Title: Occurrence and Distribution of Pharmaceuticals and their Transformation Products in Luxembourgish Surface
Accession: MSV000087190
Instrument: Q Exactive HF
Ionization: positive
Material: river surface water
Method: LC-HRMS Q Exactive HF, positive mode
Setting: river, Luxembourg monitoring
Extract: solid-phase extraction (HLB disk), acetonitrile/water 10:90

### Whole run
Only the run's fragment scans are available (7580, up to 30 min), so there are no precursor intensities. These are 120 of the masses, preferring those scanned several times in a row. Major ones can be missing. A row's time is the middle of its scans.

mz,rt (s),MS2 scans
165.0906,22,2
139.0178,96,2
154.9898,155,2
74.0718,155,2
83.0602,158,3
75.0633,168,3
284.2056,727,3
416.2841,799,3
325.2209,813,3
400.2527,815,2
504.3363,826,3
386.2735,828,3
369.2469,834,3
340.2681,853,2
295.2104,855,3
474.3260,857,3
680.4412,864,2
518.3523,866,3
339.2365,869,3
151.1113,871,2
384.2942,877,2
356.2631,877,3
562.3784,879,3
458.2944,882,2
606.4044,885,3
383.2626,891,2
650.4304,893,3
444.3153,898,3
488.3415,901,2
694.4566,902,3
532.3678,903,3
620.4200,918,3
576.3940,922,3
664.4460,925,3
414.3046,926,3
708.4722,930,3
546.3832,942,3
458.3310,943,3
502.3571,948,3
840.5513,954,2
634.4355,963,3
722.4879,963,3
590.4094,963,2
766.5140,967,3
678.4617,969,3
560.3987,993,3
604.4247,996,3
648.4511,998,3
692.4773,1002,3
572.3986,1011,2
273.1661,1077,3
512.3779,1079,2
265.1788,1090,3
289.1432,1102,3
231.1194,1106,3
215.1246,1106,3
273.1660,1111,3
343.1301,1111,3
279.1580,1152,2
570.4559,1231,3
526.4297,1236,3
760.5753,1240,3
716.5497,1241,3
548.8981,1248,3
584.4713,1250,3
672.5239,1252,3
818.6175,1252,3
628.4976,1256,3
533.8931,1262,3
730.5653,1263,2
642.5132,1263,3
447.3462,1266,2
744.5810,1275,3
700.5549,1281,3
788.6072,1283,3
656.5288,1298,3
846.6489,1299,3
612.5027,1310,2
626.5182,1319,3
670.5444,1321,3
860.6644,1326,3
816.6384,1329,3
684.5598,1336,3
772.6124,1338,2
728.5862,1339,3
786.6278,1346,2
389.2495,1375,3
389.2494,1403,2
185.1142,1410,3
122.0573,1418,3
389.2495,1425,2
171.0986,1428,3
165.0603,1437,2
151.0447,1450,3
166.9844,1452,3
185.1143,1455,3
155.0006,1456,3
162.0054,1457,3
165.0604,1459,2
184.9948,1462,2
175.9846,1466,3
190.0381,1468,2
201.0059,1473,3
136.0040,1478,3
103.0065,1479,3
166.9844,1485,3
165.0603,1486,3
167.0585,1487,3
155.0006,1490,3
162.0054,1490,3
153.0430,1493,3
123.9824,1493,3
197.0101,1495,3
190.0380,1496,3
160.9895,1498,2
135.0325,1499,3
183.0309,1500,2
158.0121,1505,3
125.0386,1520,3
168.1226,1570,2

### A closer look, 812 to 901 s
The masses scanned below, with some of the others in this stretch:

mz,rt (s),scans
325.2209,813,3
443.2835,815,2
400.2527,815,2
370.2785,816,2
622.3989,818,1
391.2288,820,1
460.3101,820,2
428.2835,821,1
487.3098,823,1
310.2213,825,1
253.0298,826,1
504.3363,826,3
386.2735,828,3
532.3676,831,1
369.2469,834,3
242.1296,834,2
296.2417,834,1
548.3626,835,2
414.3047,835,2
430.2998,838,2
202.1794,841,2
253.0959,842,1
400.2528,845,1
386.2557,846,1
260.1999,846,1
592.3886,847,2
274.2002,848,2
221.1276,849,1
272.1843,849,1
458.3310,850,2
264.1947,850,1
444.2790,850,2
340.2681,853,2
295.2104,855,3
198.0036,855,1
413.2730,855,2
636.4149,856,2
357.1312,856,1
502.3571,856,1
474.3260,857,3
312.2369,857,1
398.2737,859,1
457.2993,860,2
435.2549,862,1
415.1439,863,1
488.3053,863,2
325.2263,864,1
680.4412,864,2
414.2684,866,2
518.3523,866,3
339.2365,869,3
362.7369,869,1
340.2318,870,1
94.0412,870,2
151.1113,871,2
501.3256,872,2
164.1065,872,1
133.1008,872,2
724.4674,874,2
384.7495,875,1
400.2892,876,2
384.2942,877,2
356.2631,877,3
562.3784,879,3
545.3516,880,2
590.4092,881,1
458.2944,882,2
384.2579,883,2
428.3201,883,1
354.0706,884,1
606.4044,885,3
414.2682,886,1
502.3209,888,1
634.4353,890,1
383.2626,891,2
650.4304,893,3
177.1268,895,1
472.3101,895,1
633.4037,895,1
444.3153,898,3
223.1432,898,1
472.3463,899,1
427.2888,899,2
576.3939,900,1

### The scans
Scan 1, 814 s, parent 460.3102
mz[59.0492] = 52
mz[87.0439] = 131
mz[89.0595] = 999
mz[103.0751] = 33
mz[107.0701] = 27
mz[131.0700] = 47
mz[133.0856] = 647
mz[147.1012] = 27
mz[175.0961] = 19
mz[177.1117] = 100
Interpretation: Ion C20H46NO10+, likely [M+NH4]+ of C20H42O10; structure open. Class: Organooxygen compounds.
Ranked candidates for C20H42O10 [M+NH4]+:
- CC(O)COC(C)COCCOCCOCCOCCOCCOCCOCCO (in silico), p=9%
- CC(CO)OCC(C)OCCOCCOCCOCCOCCOCCOCCO (in silico), p=6%
- something else, p=85%
Annotated peaks:
- 177.1117 C8H17O4+
- 133.0856 C6H13O3+
- 131.0700 C6H11O3+
- 89.0595 C4H9O2+
- 87.0439 C4H7O2+
- 59.0492 C3H7O+

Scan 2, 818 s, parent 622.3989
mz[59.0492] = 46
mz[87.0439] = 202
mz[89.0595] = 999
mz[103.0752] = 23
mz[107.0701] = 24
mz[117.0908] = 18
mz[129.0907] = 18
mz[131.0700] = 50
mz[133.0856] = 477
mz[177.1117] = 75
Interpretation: Ion C27H60NO14+, likely [M+NH4]+ of C27H56O14; structure open. Class: Organooxygen compounds.
Annotated peaks:
- 177.1117 C8H17O4+
- 133.0856 C6H13O3+
- 131.0700 C6H11O3+
- 89.0595 C4H9O2+
- 87.0439 C4H7O2+
- 59.0492 C3H7O+

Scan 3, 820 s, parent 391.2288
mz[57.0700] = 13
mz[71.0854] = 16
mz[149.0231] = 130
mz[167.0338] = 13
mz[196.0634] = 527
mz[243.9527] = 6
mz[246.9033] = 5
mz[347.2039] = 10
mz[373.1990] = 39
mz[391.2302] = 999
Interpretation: Ion formula C17H36NaO8+; adduct and structure open. This ion alone may not settle the call.

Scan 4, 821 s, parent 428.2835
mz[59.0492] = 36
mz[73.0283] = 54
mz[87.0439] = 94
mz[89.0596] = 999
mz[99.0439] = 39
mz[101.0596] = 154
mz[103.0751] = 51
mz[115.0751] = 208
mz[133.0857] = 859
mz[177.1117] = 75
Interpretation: Best ion formula, uncertain: C19H42NO9+.
Ranked candidates for C19H38O9 [M+NH4]+:
- C=CCOCCOCCOCCOCCOCCOCCOCCOCCO, p=22%
- something else, p=78%
Annotated peaks:
- 177.1117 C8H17O4+
- 133.0857 C6H13O3+
- 115.0751 C6H11O2+
- 103.0751 C5H11O2+
- 101.0596 C5H9O2+
- 89.0596 C4H9O2+
- 87.0439 C4H7O2+
- 73.0283 C3H5O2+

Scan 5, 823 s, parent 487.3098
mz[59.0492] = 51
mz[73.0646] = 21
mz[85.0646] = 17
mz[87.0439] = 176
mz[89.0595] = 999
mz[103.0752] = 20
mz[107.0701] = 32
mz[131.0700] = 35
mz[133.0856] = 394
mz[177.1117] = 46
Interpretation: Ion formula C22H47O11+; adduct and structure open.
Annotated peaks:
- 177.1117 C8H17O4+
- 133.0856 C6H13O3+
- 89.0595 C4H9O2+
- 87.0439 C4H7O2+
- 59.0492 C3H7O+

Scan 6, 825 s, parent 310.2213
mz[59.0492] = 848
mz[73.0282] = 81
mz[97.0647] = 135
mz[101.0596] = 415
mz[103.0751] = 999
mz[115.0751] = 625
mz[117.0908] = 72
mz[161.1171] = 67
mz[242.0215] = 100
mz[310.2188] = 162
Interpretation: Ion C14H32NO6+, likely [M+NH4]+ of C14H28O6; structure open.
Annotated peaks:
- 310.2188 C14H32NO6+ precursor
- 161.1171 C8H17O3+
- 117.0908 C6H13O2+
- 115.0751 C6H11O2+
- 103.0751 C5H11O2+
- 101.0596 C5H9O2+
- 97.0647 C6H9O+
- 73.0282 C3H5O2+
- 59.0492 C3H7O+

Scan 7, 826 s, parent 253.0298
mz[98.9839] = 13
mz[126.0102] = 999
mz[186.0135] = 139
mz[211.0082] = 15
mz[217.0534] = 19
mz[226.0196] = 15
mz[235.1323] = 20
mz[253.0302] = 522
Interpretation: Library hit: thiacloprid; C10H9ClN4S; [M+H]+; N#CN=C1SCCN1Cc1ccc(Cl)nc1. Belongs to Organoheterocyclic compounds > Pyridines and derivatives.
Annotated peaks:
- 253.0302 C10H10ClN4S+ precursor
- 226.0196 C9H9ClN3S+ (loss of HCN)
- 217.0534 C10H9N4S+ (loss of HCl)
- 211.0082 C9H8ClN2S+ (loss of CH2N2)
- 186.0135 C8H9ClNS+ (loss of C2HN3)
- 126.0102 C6H5ClN+

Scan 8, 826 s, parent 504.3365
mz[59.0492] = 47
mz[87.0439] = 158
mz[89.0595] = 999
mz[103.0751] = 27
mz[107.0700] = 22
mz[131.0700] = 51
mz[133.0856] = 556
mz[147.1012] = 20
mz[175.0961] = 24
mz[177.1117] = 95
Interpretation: Ion C22H50NO11+, likely [M+NH4]+ of C22H46O11; structure open. Class: Organooxygen compounds.
Ranked candidates for C22H46O11 [M+NH4]+:
- CCOCCOCCOCCOCCOCCOCCOCCOCCOCCOCCO, p=61%
- OCCOCCOCCOCCOCCCCOCCOCCOCCOCCOCCO, p=3%
- something else, p=36%
Annotated peaks:
- 177.1117 C8H17O4+
- 133.0856 C6H13O3+
- 131.0700 C6H11O3+
- 89.0595 C4H9O2+
- 87.0439 C4H7O2+
- 59.0492 C3H7O+

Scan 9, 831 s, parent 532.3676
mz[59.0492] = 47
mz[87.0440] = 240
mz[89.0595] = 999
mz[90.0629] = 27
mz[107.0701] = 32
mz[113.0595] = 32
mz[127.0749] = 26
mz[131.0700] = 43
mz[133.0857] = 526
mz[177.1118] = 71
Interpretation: Ion C24H54NO11+, likely [M+NH4]+ of C24H50O11; structure open. Class: Organooxygen compounds.
Ranked candidates for C24H50O11 [M+NH4]+:
- CC(CO)OCC(C)OCC(C)OCC(C)OCCOCCOCCOCCOCCOCCO (in silico), p=8%
- CCCCOCCOCCOCCOCCOCCOCCOCCOCCOCCOCCO, p=8%
- CCC(C)OCCOCCOCCOCCOCCOCCOCCOCCOCCOCCO, p=4%
- something else, p=80%
Annotated peaks:
- 177.1118 C8H17O4+
- 133.0857 C6H13O3+
- 131.0700 C6H11O3+
- 89.0595 C4H9O2+
- 87.0440 C4H7O2+
- 59.0492 C3H7O+

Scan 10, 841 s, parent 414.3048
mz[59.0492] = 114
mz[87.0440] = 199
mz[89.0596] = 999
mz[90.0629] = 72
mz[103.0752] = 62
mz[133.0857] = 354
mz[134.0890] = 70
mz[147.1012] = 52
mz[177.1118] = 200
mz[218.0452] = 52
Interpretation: Ion C19H44NO8+, likely [M+NH4]+ of C19H40O8; structure open. Class: Organooxygen compounds.
Ranked candidates for C19H40O8 [M+NH4]+:
- CCC(C)COCCOCCOCCOCCOCCOCCOCCO, p=15%
- CCCCCOCCOCCOCCOCCOCCOCCOCCO, p=8%
- CC(C)CCOCCOCCOCCOCCOCCOCCOCCO, p=5%
- something else, p=72%
Annotated peaks:
- 177.1118 C8H17O4+
- 147.1012 C7H15O3+
- 133.0857 C6H13O3+
- 103.0752 C5H11O2+
- 89.0596 C4H9O2+
- 87.0440 C4H7O2+
- 59.0492 C3H7O+

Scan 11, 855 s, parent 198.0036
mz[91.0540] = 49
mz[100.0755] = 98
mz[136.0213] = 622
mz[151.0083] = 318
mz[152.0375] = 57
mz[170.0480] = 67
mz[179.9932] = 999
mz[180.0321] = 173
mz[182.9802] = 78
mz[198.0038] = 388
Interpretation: Ion C8H8NOS2+, likely [M+H]+ of C8H7NOS2; structure open. Class: Benzothiazoles.
Ranked candidates for C8H7NOS2 [M+H]+:
- 2-methylsulfinyl-1,3-benzothiazole, CS(=O)c1nc2ccccc2s1 (in silico), p=21%
- something else, p=79%
Annotated peaks:
- 198.0038 C8H8NOS2+ precursor
- 179.9932 C8H6NS2+ (loss of H2O)
- 151.0083 C7H5NOS+•
- 136.0213 C7H6NS+ (loss of CH2OS)
- 91.0540 C7H7+

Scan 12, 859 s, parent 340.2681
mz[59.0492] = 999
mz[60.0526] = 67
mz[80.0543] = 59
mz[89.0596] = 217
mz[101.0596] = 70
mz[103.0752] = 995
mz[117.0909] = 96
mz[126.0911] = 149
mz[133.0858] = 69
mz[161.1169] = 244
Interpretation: Ion C16H38NO6+, likely [M+NH4]+ of C16H34O6; structure open. Class: Organooxygen compounds.
Annotated peaks:
- 161.1169 C8H17O3+
- 133.0858 C6H13O3+
- 117.0909 C6H13O2+
- 103.0752 C5H11O2+
- 101.0596 C5H9O2+
- 89.0596 C4H9O2+
- 59.0492 C3H7O+

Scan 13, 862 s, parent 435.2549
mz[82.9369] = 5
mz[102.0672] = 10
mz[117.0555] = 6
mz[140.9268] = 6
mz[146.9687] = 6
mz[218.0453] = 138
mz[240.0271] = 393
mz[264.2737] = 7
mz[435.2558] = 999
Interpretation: Ion formula C19H40NaO9+; adduct and structure open. This ion alone may not settle the call.

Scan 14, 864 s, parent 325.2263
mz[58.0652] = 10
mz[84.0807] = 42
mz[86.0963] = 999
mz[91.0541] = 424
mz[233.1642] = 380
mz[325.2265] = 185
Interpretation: [M]+ of C21H29N2O: Denatonium, CC[N+](CC)(CC(=O)Nc1c(C)cccc1C)Cc1ccccc1.
Ranked candidates for C21H29N2O [M]+:
- Denatonium, CC[N+](CC)(CC(=O)Nc1c(C)cccc1C)Cc1ccccc1, p=90%
- something else, p=10%
Annotated peaks:
- 325.2265 C21H29N2O+ precursor
- 233.1642 C14H21N2O+ (loss of C7H8)
- 91.0541 C7H7+ benzyl/tropylium
- 86.0963 C5H12N+
- 84.0807 C5H10N+

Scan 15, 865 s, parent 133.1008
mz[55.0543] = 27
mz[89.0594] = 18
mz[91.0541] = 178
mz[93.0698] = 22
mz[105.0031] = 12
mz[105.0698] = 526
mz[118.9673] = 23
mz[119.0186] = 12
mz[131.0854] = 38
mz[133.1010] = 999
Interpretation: Ion formula C10H13+; adduct and structure open. May be an in-source fragment.
Annotated peaks:
- 133.1010 C10H13+ precursor
- 105.0698 C8H9+ (loss of C2H4)
- 93.0698 C7H9+ (loss of C3H4)
- 91.0541 C7H7+ (loss of C3H6)
- 55.0543 C4H7+ (loss of C6H6)

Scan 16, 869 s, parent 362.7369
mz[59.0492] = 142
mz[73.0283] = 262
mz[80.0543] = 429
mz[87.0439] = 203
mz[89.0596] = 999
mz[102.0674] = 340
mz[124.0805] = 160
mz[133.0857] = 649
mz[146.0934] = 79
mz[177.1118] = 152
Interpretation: Small ions: 89.0596 C4H9O2+, 87.0439 C4H7O2+, 73.0283 C3H5O2+, 59.0492 C3H7O+. No formula scored well. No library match.

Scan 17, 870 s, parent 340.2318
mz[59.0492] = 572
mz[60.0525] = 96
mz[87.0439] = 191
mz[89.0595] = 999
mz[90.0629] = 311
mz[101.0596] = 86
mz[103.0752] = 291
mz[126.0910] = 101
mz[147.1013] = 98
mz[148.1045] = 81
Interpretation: Best ion formula, uncertain: C15H34NO7+.
Ranked candidates for C15H33NO7 [M+H]+:
- COCCOCCOCCOCCOCCOCCOCCN, p=38%
- something else, p=62%
Annotated peaks:
- 147.1013 C7H15O3+
- 126.0910 C7H12NO+
- 103.0752 C5H11O2+
- 101.0596 C5H9O2+
- 89.0595 C4H9O2+
- 87.0439 C4H7O2+
- 59.0492 C3H7O+

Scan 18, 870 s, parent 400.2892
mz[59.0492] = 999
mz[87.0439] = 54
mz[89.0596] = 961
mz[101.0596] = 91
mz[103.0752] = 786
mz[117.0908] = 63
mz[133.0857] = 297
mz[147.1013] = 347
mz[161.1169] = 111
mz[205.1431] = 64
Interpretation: Ion C18H42NO8+, likely [M+NH4]+ of C18H38O8; structure open. Class: Organooxygen compounds.
Annotated peaks:
- 205.1431 C10H21O4+
- 161.1169 C8H17O3+
- 147.1013 C7H15O3+
- 133.0857 C6H13O3+
- 117.0908 C6H13O2+
- 103.0752 C5H11O2+
- 101.0596 C5H9O2+
- 89.0596 C4H9O2+
- 87.0439 C4H7O2+
- 59.0492 C3H7O+

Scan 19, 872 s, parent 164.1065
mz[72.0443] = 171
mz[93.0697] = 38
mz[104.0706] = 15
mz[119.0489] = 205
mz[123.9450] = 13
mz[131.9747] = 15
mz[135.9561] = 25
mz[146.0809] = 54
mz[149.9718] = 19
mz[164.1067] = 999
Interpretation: Ion C10H14NO+, likely [M+H]+ of C10H13NO; structure open.
Annotated peaks:
- 164.1067 C10H14NO+ precursor
- 119.0489 C8H7O+ (loss of C2H7N)
- 93.0697 C7H9+ (loss of C3H5NO)
- 72.0443 C3H6NO+ (loss of C7H8)

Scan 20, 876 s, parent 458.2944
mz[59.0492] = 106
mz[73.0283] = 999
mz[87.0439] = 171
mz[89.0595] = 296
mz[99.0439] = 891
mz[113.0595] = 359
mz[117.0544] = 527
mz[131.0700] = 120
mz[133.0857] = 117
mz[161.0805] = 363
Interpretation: Ion C20H44NO10+, likely [M+NH4]+ of C20H40O10; structure open.
Annotated peaks:
- 161.0805 C7H13O4+
- 133.0857 C6H13O3+
- 131.0700 C6H11O3+
- 117.0544 C5H9O3+
- 113.0595 C6H9O2+
- 99.0439 C5H7O2+
- 89.0595 C4H9O2+
- 87.0439 C4H7O2+
- 73.0283 C3H5O2+
- 59.0492 C3H7O+

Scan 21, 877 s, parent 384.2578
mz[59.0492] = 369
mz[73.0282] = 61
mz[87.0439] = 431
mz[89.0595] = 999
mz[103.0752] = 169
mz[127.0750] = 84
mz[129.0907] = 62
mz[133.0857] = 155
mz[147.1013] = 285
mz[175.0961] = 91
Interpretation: Ion C17H38NO8+, likely [M+NH4]+ of C17H34O8; structure open.
Annotated peaks:
- 175.0961 C8H15O4+
- 147.1013 C7H15O3+
- 133.0857 C6H13O3+
- 129.0907 C7H13O2+
- 127.0750 C7H11O2+
- 103.0752 C5H11O2+
- 89.0595 C4H9O2+
- 87.0439 C4H7O2+
- 73.0282 C3H5O2+
- 59.0492 C3H7O+

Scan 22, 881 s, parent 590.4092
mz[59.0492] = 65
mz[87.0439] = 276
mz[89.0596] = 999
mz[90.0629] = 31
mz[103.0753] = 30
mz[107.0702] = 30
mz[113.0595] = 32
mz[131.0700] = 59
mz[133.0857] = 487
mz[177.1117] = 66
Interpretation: Ion C27H60NO12+, likely [M+NH4]+ of C27H56O12; structure open. Class: Organooxygen compounds.
Ranked candidates for C27H56O12 [M+NH4]+:
- CC(CO)OCC(C)OCC(C)OCC(C)OCC(C)OCCOCCOCCOCCOCCOCCO (in silico), p=13%
- CCC(C)COCCOCCOCCOCCOCCOCCOCCOCCOCCOCCOCCO, p=7%
- CCCCCOCCOCCOCCOCCOCCOCCOCCOCCOCCOCCOCCO, p=3%
- something else, p=77%
Annotated peaks:
- 177.1117 C8H17O4+
- 133.0857 C6H13O3+
- 131.0700 C6H11O3+
- 89.0596 C4H9O2+
- 87.0439 C4H7O2+
- 59.0492 C3H7O+

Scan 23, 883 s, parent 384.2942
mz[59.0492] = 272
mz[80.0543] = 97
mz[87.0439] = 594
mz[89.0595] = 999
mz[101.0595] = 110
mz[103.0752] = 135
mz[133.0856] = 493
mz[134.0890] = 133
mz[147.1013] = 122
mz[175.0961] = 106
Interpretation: Small ions: 89.0595 C4H9O2+, 87.0439 C4H7O2+, 59.0492 C3H7O+. No formula scored well. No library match.

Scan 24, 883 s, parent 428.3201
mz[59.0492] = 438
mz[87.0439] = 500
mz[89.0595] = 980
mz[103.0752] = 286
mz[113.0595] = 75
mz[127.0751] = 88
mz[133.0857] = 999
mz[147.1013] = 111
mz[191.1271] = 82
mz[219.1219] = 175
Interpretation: Small ions: 89.0595 C4H9O2+, 87.0439 C4H7O2+, 59.0492 C3H7O+. No formula scored well. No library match.

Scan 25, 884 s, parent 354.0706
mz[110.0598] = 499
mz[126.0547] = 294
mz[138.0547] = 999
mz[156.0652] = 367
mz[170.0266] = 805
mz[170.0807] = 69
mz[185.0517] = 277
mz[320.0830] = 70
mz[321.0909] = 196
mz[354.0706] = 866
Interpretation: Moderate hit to 4'-O-Demethyl pantoprazole sulfide, COc1c(CSc2nc3ccc(OC(F)F)cc3[nH]2)[nH]ccc1=O; C15H13F2N3O3S as [M+H]+. The formula is firmer than the structure.
Annotated peaks:
- 354.0706 C15H14F2N3O3S+ precursor
- 321.0909 C15H13F2N3O3+•
- 320.0830 C15H12F2N3O3+ (loss of H2S)
- 170.0266 C7H8NO2S+
- 138.0547 C7H8NO2+
- 126.0547 C6H8NO2+
- 110.0598 C6H8NO+

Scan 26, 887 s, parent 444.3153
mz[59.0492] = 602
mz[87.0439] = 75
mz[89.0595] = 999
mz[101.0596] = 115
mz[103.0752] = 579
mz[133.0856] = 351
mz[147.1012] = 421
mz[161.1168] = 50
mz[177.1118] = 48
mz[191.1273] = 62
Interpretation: Ion C20H46NO9+, likely [M+NH4]+ of C20H42O9; structure open. Class: Organooxygen compounds.
Annotated peaks:
- 191.1273 C9H19O4+
- 177.1118 C8H17O4+
- 161.1168 C8H17O3+
- 147.1012 C7H15O3+
- 133.0856 C6H13O3+
- 103.0752 C5H11O2+
- 101.0596 C5H9O2+
- 89.0595 C4H9O2+
- 87.0439 C4H7O2+
- 59.0492 C3H7O+

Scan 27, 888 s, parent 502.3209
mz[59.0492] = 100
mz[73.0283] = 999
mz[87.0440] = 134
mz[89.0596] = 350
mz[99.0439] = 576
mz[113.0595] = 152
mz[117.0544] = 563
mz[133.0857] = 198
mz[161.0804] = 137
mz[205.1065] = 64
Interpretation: Best ion formula, uncertain: C22H48NO11+.
Annotated peaks:
- 205.1065 C9H17O5+
- 161.0804 C7H13O4+
- 133.0857 C6H13O3+
- 117.0544 C5H9O3+
- 113.0595 C6H9O2+
- 99.0439 C5H7O2+
- 89.0596 C4H9O2+
- 87.0440 C4H7O2+
- 73.0283 C3H5O2+
- 59.0492 C3H7O+

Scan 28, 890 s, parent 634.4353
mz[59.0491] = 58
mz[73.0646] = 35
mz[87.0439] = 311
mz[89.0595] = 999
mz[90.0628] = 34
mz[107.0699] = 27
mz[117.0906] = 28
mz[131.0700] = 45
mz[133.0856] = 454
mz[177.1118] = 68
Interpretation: Best ion formula, uncertain: C29H64NO13+. Class: Organooxygen compounds.
Ranked candidates for C29H60O13 [M+NH4]+:
- CCCCCOCCOCCOCCOCCOCCOCCOCCOCCOCCOCCOCCOCCO, p=27%
- CCC(C)COCCOCCOCCOCCOCCOCCOCCOCCOCCOCCOCCOCCO, p=5%
- something else, p=68%
Annotated peaks:
- 177.1118 C8H17O4+
- 133.0856 C6H13O3+
- 131.0700 C6H11O3+
- 89.0595 C4H9O2+
- 87.0439 C4H7O2+
- 59.0491 C3H7O+

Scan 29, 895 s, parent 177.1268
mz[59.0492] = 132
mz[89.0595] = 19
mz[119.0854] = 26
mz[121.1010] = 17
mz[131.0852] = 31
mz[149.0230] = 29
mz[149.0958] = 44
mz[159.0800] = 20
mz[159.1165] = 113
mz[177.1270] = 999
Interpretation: Ion formula C12H17O+; adduct and structure open.
Annotated peaks:
- 177.1270 C12H17O+ precursor
- 159.1165 C12H15+ (loss of H2O)
- 149.0958 C10H13O+ (loss of C2H4)
- 131.0852 C10H11+ (loss of C2H6O)
- 121.1010 C9H13+ (loss of C3H4O)
- 119.0854 C9H11+ (loss of C3H6O)
- 59.0492 C3H7O+

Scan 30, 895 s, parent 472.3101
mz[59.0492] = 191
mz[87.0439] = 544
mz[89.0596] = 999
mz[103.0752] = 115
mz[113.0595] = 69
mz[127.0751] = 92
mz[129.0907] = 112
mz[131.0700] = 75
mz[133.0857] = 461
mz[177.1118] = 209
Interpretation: Ion C21H46NO10+, likely [M+NH4]+ of C21H42O10; structure open. Class: Organooxygen compounds.
Ranked candidates for C21H42O10 [M+NH4]+:
- C=C(C)OCCOCCOCCOCCOCCOCCOCCOCCOCCO (in silico), p=8%
- CC1(C)OCCOCCOCCOCCOCCOCCOCCOCCOCCO1 (in silico), p=4%
- something else, p=88%
Annotated peaks:
- 177.1118 C8H17O4+
- 133.0857 C6H13O3+
- 131.0700 C6H11O3+
- 129.0907 C7H13O2+
- 127.0751 C7H11O2+
- 113.0595 C6H9O2+
- 103.0752 C5H11O2+
- 89.0596 C4H9O2+
- 87.0439 C4H7O2+
- 59.0492 C3H7O+

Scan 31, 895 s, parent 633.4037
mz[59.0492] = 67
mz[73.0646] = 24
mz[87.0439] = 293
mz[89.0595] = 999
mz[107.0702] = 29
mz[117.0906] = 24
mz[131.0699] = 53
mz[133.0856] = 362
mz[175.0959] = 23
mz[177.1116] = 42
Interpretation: Best ion formula, uncertain: C29H61O14+.
Annotated peaks:
- 177.1116 C8H17O4+
- 133.0856 C6H13O3+
- 131.0699 C6H11O3+
- 89.0595 C4H9O2+
- 87.0439 C4H7O2+
- 59.0492 C3H7O+

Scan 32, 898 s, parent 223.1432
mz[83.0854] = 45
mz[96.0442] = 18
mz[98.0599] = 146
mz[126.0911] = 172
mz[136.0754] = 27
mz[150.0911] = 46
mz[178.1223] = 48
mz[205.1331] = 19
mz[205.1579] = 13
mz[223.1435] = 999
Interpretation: Ion formula C12H19N2O2+; adduct and structure open.
Annotated peaks:
- 223.1435 C12H19N2O2+ precursor
- 205.1331 C12H17N2O+ (loss of H2O)
- 178.1223 C11H16NO+ (loss of CH3NO)
- 150.0911 C9H12NO+ (loss of C3H7NO)
- 136.0754 C8H10NO+ (loss of C4H9NO)
- 126.0911 C7H12NO+ (loss of C5H7NO)
- 98.0599 C5H8NO+
- 96.0442 C5H6NO+
- 83.0854 C6H11+

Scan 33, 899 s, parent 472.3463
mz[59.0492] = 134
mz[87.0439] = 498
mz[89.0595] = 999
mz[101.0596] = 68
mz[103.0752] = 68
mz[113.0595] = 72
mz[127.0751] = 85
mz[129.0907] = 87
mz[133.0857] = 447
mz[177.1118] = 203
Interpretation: Small ions: 89.0595 C4H9O2+, 87.0439 C4H7O2+, 59.0492 C3H7O+. No formula scored well. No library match.

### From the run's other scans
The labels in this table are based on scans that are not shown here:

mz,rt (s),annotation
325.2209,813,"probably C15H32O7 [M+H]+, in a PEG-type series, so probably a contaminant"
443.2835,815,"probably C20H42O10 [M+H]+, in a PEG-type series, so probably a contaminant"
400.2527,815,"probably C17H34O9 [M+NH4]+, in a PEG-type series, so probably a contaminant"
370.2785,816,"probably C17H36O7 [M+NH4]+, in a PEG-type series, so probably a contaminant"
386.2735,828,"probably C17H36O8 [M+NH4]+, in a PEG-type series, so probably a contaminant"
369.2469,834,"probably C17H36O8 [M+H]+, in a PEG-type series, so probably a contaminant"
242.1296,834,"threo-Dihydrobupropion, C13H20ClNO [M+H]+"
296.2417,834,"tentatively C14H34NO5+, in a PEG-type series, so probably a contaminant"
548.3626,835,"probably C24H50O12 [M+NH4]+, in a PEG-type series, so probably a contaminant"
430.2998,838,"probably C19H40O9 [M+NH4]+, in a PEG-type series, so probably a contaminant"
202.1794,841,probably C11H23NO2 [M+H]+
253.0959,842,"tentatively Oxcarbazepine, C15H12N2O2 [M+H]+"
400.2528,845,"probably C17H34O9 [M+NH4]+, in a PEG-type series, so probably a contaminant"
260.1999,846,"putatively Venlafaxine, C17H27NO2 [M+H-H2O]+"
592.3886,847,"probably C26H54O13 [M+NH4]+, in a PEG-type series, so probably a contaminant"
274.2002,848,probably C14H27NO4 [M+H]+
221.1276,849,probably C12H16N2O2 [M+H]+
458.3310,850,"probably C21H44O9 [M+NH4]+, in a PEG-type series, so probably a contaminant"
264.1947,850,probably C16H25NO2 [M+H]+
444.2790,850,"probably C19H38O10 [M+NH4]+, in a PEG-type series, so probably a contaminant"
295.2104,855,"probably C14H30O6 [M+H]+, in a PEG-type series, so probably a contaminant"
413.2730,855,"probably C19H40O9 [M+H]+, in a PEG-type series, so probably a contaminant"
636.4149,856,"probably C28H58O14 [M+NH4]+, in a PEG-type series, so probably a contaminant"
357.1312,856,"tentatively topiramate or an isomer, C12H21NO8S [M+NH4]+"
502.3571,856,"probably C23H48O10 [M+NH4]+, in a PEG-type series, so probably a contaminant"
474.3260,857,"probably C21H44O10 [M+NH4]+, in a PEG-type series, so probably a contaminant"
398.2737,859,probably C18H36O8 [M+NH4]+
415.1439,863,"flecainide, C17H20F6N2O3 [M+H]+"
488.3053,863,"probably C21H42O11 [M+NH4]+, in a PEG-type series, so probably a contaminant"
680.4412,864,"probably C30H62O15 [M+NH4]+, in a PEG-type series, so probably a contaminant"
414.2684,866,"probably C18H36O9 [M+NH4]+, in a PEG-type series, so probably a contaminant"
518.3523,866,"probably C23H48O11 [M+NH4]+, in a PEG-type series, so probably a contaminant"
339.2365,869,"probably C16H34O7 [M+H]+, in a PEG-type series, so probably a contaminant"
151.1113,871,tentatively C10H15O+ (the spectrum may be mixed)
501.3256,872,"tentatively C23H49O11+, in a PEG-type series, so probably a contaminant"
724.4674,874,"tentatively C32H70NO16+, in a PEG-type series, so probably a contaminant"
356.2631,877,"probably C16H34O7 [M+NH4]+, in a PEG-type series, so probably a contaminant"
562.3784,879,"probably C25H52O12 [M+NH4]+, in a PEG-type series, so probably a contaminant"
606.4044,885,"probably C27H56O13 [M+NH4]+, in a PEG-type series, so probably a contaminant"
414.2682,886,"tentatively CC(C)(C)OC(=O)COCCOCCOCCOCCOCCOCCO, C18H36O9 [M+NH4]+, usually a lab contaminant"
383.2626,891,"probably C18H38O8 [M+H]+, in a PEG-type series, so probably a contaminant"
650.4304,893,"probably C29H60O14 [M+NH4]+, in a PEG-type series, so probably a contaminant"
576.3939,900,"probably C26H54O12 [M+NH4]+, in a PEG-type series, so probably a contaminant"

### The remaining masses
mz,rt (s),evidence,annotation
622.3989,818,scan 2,"probably C27H56O14 [M+NH4]+, in a PEG-type series, so probably a contaminant"
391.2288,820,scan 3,probably C17H36NaO8+
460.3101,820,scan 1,"probably C20H42O10 [M+NH4]+, in a PEG-type series, so probably a contaminant"
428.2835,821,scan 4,"tentatively C19H42NO9+, in a PEG-type series, so probably a contaminant"
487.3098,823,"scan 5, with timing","probably [M+H]+ of the molecule that gives 504.3363 (C22H46O11), in a PEG-type series, so probably a contaminant"
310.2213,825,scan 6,probably C14H28O6 [M+NH4]+
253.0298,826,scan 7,"putatively thiacloprid, C10H9ClN4S [M+H]+"
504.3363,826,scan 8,"probably C22H46O11 [M+NH4]+, in a PEG-type series, so probably a contaminant"
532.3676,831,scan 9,"probably C24H50O11 [M+NH4]+, in a PEG-type series, so probably a contaminant"
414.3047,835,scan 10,"probably C19H40O8 [M+NH4]+, in a PEG-type series, so probably a contaminant"
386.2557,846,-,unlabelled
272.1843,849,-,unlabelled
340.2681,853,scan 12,"probably C16H34O6 [M+NH4]+, in a PEG-type series, so probably a contaminant"
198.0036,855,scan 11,probably C8H7NOS2 [M+H]+
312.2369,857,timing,"probably [M+NH4]+ of the molecule that gives 295.2104 (C14H30O6), in a PEG-type series, so probably a contaminant"
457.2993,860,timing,"probably [M+H]+ of the molecule that gives 474.3260 (C21H44O10), in a PEG-type series, so probably a contaminant"
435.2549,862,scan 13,probably C19H40NaO9+
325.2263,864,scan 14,"Denatonium, C21H29N2O [M]+, usually a lab contaminant"
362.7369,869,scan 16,unlabelled
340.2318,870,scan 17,"tentatively C15H34NO7+, in a PEG-type series, so probably a contaminant"
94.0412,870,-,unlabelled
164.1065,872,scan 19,probably C10H13NO [M+H]+
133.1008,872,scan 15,C10H13+
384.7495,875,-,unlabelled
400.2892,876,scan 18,"probably C18H38O8 [M+NH4]+, in a PEG-type series, so probably a contaminant"
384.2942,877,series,"probably an ethoxylated polymer, in a series with steps of C2H4O"
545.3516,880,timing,"probably [M+H]+ of the molecule that gives 562.3784 (C25H52O12), in a PEG-type series, so probably a contaminant"
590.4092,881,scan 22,"probably C27H56O12 [M+NH4]+, in a PEG-type series, so probably a contaminant"
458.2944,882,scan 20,"probably C20H40O10 [M+NH4]+, in a PEG-type series, so probably a contaminant"
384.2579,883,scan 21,"probably C17H34O8 [M+NH4]+, in a PEG-type series, so probably a contaminant"
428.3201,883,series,"probably an ethoxylated polymer, in a series with steps of C2H4O"
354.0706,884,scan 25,"tentatively 4'-O-Demethyl pantoprazole sulfide or an isomer, C15H13F2N3O3S [M+H]+"
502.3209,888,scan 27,"tentatively C22H48NO11+, in a PEG-type series, so probably a contaminant"
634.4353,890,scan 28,"tentatively C29H64NO13+, in a PEG-type series, so probably a contaminant"
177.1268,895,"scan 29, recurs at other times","C12H17O+ (perhaps background, or a peak's tail)"
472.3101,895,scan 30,"probably C21H42O10 [M+NH4]+, in a PEG-type series, so probably a contaminant"
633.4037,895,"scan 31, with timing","probably [M+H]+ of the molecule that gives 650.4304 (C29H60O14), in a PEG-type series, so probably a contaminant"
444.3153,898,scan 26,"probably C20H42O9 [M+NH4]+, in a PEG-type series, so probably a contaminant"
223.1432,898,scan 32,C12H19N2O2+
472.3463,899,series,"probably an ethoxylated polymer, in a series with steps of C2H4O"
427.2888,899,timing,"probably [M+H]+ of the molecule that gives 444.3153 (C20H42O9), in a PEG-type series, so probably a contaminant"

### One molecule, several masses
- At 826 s, 2 masses probably come from one molecule, C22H46O11, in a PEG-type series, so probably a contaminant: 504.3363 [M+NH4]+ and 487.3098 [M+H]+.
- At 855 s, 2 masses probably come from one molecule, C14H30O6, in a PEG-type series, so probably a contaminant: 295.2104 [M+H]+ and 312.2369 [M+NH4]+.
- At 857 s, 2 masses probably come from one molecule, C21H44O10, in a PEG-type series, so probably a contaminant: 474.3260 [M+NH4]+ and 457.2993 [M+H]+.
- At 879 s, 2 masses probably come from one molecule, C25H52O12, in a PEG-type series, so probably a contaminant: 562.3784 [M+NH4]+ and 545.3516 [M+H]+.
- At 893 s, 2 masses probably come from one molecule, C29H60O14, in a PEG-type series, so probably a contaminant: 650.4304 [M+NH4]+ and 633.4037 [M+H]+.
- At 898 s, 2 masses probably come from one molecule, C20H42O9, in a PEG-type series, so probably a contaminant: 444.3153 [M+NH4]+ and 427.2888 [M+H]+.